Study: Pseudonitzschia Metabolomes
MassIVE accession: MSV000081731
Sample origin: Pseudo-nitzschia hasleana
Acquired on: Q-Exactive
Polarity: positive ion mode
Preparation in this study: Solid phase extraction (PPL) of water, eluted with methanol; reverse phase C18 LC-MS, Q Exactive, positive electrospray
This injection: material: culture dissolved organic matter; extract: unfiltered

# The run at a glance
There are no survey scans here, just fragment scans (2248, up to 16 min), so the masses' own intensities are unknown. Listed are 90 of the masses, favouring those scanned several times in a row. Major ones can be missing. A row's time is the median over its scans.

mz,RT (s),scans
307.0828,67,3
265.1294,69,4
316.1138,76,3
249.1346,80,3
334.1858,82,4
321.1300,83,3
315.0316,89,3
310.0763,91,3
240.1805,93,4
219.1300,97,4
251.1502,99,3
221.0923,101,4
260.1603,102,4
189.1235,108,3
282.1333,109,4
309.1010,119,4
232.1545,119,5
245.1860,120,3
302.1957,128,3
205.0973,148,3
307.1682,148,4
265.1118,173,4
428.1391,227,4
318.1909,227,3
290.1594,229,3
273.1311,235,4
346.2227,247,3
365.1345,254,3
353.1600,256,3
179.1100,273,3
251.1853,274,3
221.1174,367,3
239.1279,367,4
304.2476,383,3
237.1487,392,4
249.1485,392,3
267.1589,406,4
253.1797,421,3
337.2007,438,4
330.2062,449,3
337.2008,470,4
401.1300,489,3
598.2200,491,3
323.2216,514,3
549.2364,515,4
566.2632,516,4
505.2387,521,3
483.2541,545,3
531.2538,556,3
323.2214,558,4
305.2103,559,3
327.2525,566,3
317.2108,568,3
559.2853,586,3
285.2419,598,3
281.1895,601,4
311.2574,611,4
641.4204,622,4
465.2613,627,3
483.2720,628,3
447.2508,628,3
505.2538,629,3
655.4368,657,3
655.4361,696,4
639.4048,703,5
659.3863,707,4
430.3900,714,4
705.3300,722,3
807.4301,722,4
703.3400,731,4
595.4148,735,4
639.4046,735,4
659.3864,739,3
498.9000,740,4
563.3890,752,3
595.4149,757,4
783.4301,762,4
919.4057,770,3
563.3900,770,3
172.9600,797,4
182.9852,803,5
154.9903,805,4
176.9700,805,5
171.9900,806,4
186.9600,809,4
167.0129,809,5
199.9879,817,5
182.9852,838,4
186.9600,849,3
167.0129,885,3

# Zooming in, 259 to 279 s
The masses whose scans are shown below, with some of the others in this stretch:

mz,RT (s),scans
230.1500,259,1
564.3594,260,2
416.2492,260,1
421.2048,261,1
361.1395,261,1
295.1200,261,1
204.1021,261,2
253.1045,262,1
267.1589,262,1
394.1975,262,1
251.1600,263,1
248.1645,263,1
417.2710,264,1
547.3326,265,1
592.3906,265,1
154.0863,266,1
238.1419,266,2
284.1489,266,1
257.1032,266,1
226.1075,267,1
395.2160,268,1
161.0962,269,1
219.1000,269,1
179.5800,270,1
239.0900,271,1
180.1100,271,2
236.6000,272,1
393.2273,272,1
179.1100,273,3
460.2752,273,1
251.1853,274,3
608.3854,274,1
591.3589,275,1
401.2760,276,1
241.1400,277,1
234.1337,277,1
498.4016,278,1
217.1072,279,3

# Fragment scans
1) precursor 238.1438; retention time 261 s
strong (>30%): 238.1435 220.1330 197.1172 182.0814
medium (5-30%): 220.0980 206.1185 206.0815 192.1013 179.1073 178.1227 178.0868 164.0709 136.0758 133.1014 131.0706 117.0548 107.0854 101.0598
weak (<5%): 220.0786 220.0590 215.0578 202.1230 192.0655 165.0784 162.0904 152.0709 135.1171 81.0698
The ion is C13H20NO3+.
Annotated peaks: m/z 81.0698 C6H9+; m/z 101.0598 C5H9O2+; m/z 107.0854 C8H11+; m/z 117.0548 C5H9O3+; m/z 131.0706 C6H11O3+; m/z 133.1014 C10H13+; m/z 136.0758 C8H10NO+; m/z 152.0709 C8H10NO2+ loss of C5H10O; m/z 164.0709 C9H10NO2+ loss of C4H10O; m/z 178.0868 C10H12NO2+ loss of C3H8O; m/z 178.1227 C11H16NO+ loss of C2H4O2; m/z 179.1073 C11H15O2+ loss of C2H5NO; m/z 182.0814 C9H12NO3+ loss of C4H8; m/z 192.1013 C11H14NO2+ loss of C2H6O; m/z 197.1172 C11H17O3+ loss of C2H3N; m/z 202.1230 C13H16NO+ loss of 2 H2O; m/z 206.1185 C12H16NO2+ loss of CH4O; m/z 220.1330 C13H18NO2+ loss of H2O; m/z 238.1435 C13H20NO3+ precursor

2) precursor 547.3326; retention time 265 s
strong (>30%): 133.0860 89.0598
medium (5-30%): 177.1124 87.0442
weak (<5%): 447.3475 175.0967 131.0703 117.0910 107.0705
[M+H]+ of C24H50O13, probably dodecaethylene glycol, OCCOCCOCCOCCOCCOCCOCCOCCOCCOCCOCCOCCO. Likely class: Organooxygen compounds.
Structure candidates for C24H50O13 [M+H]+, most likely first: dodecaethylene glycol, OCCOCCOCCOCCOCCOCCOCCOCCOCCOCCOCCOCCO (0.84); none of these (0.16)
Annotated peaks: m/z 87.0442 C4H7O2+; m/z 89.0598 C4H9O2+ (*CCOCCO); m/z 131.0703 C6H11O3+; m/z 133.0860 C6H13O3+ (*CCOCCOCCO); m/z 177.1124 C8H17O4+ (*CCOCCOCCOCCO)

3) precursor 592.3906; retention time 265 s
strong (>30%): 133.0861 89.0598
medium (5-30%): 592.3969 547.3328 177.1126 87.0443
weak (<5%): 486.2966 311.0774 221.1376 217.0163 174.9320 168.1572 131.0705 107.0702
[M+NH4]+ of C26H54O13; a weak lead is OCCOCCOCCOCCOCCOCCCCOCCOCCOCCOCCOCCOCCO or something close to it. Likely class: Organooxygen compounds.
Annotated peaks: m/z 87.0443 C4H7O2+; m/z 89.0598 C4H9O2+; m/z 133.0861 C6H13O3+; m/z 177.1126 C8H17O4+; m/z 547.3328 C24H51O13+ loss of C2H7N; m/z 592.3969 C26H58NO13+ precursor

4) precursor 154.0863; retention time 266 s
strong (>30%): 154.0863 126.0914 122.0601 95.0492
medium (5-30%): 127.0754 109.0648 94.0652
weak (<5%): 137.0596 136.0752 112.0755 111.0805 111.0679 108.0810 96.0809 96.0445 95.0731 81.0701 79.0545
The ion is C8H12NO2+.
Annotated peaks: m/z 94.0652 C6H8N+ loss of C2H4O2; m/z 95.0492 C6H7O+ loss of C2H5NO; m/z 109.0648 C7H9O+ loss of CH3NO; m/z 122.0601 C7H8NO+ loss of CH4O; m/z 126.0914 C7H12NO+ loss of CO; m/z 127.0754 C7H11O2+ loss of HCN; m/z 154.0863 C8H12NO2+ precursor

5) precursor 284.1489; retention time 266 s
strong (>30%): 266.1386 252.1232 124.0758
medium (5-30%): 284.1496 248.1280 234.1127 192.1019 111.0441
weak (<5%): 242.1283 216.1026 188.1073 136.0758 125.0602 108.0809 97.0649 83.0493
Best ion formula, uncertain: C14H22NO5+.
Annotated peaks: m/z 83.0493 C5H7O+; m/z 111.0441 C6H7O2+; m/z 124.0758 C7H10NO+; m/z 136.0758 C8H10NO+; m/z 188.1073 C12H14NO+; m/z 192.1019 C11H14NO2+ loss of C3H8O3; m/z 234.1127 C13H16NO3+; m/z 248.1280 C14H18NO3+ loss of 2 H2O; m/z 252.1232 C13H18NO4+ loss of CH4O; m/z 266.1386 C14H20NO4+ loss of H2O; m/z 284.1496 C14H22NO5+ precursor

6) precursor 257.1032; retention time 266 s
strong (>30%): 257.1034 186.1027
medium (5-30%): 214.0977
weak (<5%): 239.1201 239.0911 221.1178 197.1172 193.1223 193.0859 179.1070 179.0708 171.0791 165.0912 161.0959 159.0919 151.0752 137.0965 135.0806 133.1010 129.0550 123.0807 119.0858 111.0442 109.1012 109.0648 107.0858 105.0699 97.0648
[M+H]+ of C13H12N4O2, probably Lumiflavin, Cc1cc2nc3c(O)nc(=O)nc-3n(C)c2cc1C. Likely class: Pteridines and derivatives.
Structure candidates for C13H12N4O2 [M+H]+, most likely first: Lumiflavin, Cc1cc2nc3c(O)nc(=O)nc-3n(C)c2cc1C (0.81); none of these (0.19)
Annotated peaks: m/z 186.1027 C11H12N3+ loss of C2HNO2; m/z 214.0977 C12H12N3O+ loss of HNCO; m/z 257.1034 C13H13N4O2+ precursor

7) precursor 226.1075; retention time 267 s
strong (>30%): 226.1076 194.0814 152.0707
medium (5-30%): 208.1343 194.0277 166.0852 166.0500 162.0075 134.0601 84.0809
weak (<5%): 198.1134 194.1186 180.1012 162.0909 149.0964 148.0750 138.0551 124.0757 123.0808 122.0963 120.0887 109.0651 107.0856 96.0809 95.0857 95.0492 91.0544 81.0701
Likely formula C11H15NO4 ([M+H]+, ion C11H16NO4+).
Annotated peaks: m/z 84.0809 C5H10N+; m/z 134.0601 C8H8NO+ loss of C3H8O3; m/z 152.0707 C8H10NO2+ loss of C3H6O2; m/z 166.0500 C8H8NO3+ loss of C3H8O; m/z 194.0814 C10H12NO3+ loss of CH4O; m/z 226.1076 C11H16NO4+ precursor

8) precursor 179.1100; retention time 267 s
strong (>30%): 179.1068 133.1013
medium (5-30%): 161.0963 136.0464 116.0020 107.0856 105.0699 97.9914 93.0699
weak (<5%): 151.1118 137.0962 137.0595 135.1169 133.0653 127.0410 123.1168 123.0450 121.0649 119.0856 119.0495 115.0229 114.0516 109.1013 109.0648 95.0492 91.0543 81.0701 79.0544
No formula scored well. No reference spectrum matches.

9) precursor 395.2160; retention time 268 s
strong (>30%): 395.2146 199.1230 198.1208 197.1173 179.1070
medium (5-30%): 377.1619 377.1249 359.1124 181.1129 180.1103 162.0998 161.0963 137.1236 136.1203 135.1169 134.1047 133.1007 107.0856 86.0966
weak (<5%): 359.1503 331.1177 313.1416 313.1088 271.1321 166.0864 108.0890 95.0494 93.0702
Likely formula C18H32N2O6 ([M+Na]+, ion C18H32N2NaO6+). Another ion of the same compound would help confirm this.
Annotated peaks: m/z 86.0966 C5H12N+; m/z 107.0856 C8H11+; m/z 133.1007 C10H13+; m/z 135.1169 C10H15+; m/z 161.0963 C11H13O+; m/z 179.1070 C11H15O2+; m/z 197.1173 C11H17O3+; m/z 199.1230 C13H15N2+; m/z 395.2146 C18H32N2NaO6+ precursor

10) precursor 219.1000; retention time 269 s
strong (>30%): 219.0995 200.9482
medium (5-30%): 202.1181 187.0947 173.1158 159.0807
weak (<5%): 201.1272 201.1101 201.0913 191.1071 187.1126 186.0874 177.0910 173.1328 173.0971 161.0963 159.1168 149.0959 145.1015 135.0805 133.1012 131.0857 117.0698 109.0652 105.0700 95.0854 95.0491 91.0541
Best ion formula, uncertain: C11H16NaO3+. Another ion of the same compound would help confirm this.

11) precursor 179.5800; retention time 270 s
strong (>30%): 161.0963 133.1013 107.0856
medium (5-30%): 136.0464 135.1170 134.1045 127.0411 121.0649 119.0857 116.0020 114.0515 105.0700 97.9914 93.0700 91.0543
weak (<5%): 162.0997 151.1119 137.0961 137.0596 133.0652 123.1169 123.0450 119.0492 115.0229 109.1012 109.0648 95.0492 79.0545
No formula scored well. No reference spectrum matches.

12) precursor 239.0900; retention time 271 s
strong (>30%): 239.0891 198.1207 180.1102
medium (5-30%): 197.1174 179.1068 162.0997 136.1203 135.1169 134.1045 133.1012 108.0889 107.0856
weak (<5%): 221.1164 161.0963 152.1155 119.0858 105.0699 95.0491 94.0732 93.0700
By mass alone: 135.1169 C10H15+, 133.1012 C10H13+, 107.0856 C8H11+. No formula scored well. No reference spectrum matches.

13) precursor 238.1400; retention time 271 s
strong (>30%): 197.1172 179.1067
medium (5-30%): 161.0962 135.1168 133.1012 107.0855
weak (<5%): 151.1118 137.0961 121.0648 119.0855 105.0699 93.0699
No formula scored well. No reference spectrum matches.

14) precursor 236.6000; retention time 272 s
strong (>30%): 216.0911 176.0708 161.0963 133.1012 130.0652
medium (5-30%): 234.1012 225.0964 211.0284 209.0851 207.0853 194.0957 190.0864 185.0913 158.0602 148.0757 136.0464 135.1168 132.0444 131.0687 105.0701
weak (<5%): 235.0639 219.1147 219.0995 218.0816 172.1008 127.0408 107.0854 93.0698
No formula scored well. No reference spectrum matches.

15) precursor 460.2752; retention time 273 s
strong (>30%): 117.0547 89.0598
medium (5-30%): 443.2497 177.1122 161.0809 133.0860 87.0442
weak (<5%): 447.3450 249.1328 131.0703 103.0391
[M+NH4]+ of C19H38O11, probably COC(=O)COCCOCCOCCOCCOCCOCCOCCOCCO. Likely class: Carboxylic acids and derivatives.
Structure candidates for C19H38O11 [M+NH4]+, most likely first: COC(=O)COCCOCCOCCOCCOCCOCCOCCOCCO (0.74); O=C(O)CCOCCOCCOCCOCCOCCOCCOCCOCCO (0.05); none of these (0.21)
Annotated peaks: m/z 87.0442 C4H7O2+; m/z 89.0598 C4H9O2+ (*CCOCCO); m/z 117.0547 C5H9O3+; m/z 133.0860 C6H13O3+ (*CCOCCOCCO); m/z 161.0809 C7H13O4+; m/z 177.1122 C8H17O4+ (*CCOCCOCCOCCO); m/z 443.2497 C19H39O11+ loss of NH3

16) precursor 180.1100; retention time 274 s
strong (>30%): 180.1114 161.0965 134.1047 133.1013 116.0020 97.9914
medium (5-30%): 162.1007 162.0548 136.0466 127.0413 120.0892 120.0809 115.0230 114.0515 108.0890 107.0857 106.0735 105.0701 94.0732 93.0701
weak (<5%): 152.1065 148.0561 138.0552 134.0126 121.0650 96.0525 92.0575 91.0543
Losses from the precursor: H2O to 162.1007, CH2O2 to 134.1047, C2H4O2 to 120.0892. No formula scored well. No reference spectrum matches.

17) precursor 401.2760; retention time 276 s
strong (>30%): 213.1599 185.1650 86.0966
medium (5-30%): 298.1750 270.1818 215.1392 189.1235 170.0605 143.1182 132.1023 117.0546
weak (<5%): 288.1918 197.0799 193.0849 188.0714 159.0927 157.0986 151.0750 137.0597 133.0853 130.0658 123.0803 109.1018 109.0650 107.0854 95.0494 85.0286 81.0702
Likely formula C19H36N4O5 ([M+H]+, ion C19H37N4O5+). Likely class: Polypeptides.
Annotated peaks: m/z 86.0966 C5H12N+; m/z 117.0546 C5H9O3+; m/z 132.1023 C6H14NO2+; m/z 143.1182 C7H15N2O+; m/z 170.0605 C11H8NO+; m/z 185.1650 C10H21N2O+; m/z 189.1235 C8H17N2O3+; m/z 213.1599 C11H21N2O2+; m/z 215.1392 C10H19N2O3+; m/z 270.1818 C13H24N3O3+

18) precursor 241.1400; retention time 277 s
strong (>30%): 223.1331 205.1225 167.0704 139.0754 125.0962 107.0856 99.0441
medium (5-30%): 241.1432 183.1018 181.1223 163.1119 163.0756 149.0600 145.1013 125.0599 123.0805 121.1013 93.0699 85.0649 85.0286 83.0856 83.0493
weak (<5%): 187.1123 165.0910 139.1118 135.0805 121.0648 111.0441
By mass alone: 85.0649 C5H9O+, 83.0856 C6H11+. No formula scored well. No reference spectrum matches.

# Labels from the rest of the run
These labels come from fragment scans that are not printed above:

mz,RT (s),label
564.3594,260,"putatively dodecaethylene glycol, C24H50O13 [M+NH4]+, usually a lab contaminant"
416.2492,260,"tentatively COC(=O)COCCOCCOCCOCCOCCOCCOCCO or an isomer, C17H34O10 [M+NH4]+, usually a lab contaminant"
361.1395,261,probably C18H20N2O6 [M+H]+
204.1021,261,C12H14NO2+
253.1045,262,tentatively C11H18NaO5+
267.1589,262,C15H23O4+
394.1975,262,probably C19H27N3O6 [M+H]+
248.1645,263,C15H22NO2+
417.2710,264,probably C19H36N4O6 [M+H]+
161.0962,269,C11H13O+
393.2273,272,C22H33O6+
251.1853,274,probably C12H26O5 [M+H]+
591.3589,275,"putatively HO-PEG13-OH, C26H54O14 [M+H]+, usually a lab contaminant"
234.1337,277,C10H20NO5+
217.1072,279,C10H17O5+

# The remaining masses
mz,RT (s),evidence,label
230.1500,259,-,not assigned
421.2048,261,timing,"probably [M+Na]+ of the molecule that gives 416.2492 (tentatively COC(=O)COCCOCCOCCOCCOCCOCCOCCO or an isomer), usually a lab contaminant"
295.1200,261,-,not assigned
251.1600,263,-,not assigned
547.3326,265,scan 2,"likely dodecaethylene glycol, C24H50O13 [M+H]+, usually a lab contaminant"
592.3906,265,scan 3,"tentatively OCCOCCOCCOCCOCCOCCCCOCCOCCOCCOCCOCCOCCO or an isomer, C26H54O13 [M+NH4]+, usually a lab contaminant"
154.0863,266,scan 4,C8H12NO2+
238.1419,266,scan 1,C13H20NO3+
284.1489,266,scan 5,tentatively C14H22NO5+
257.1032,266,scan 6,"likely Lumiflavin, C13H12N4O2 [M+H]+"
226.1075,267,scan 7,probably C11H15NO4 [M+H]+
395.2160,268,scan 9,probably C18H32N2O6 [M+Na]+
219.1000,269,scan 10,tentatively C11H16NaO3+
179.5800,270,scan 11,not assigned
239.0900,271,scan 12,not assigned
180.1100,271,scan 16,not assigned
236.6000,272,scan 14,not assigned
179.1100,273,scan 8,not assigned
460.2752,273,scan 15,"likely COC(=O)COCCOCCOCCOCCOCCOCCOCCOCCO, C19H38O11 [M+NH4]+, usually a lab contaminant"
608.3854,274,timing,"probably [M+NH4]+ of the molecule that gives 591.3589 (putatively HO-PEG13-OH), usually a lab contaminant"
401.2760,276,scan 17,probably C19H36N4O5 [M+H]+
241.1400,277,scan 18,not assigned
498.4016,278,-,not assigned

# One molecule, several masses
- At 260 s, 2 masses probably come from one molecule, tentatively COC(=O)COCCOCCOCCOCCOCCOCCOCCO or an isomer (C17H34O10), usually a lab contaminant: 416.2492 [M+NH4]+ and 421.2048 [M+Na]+.
- At 275 s, 2 masses probably come from one molecule, putatively HO-PEG13-OH (C26H54O14), usually a lab contaminant: 591.3589 [M+H]+ and 608.3854 [M+NH4]+.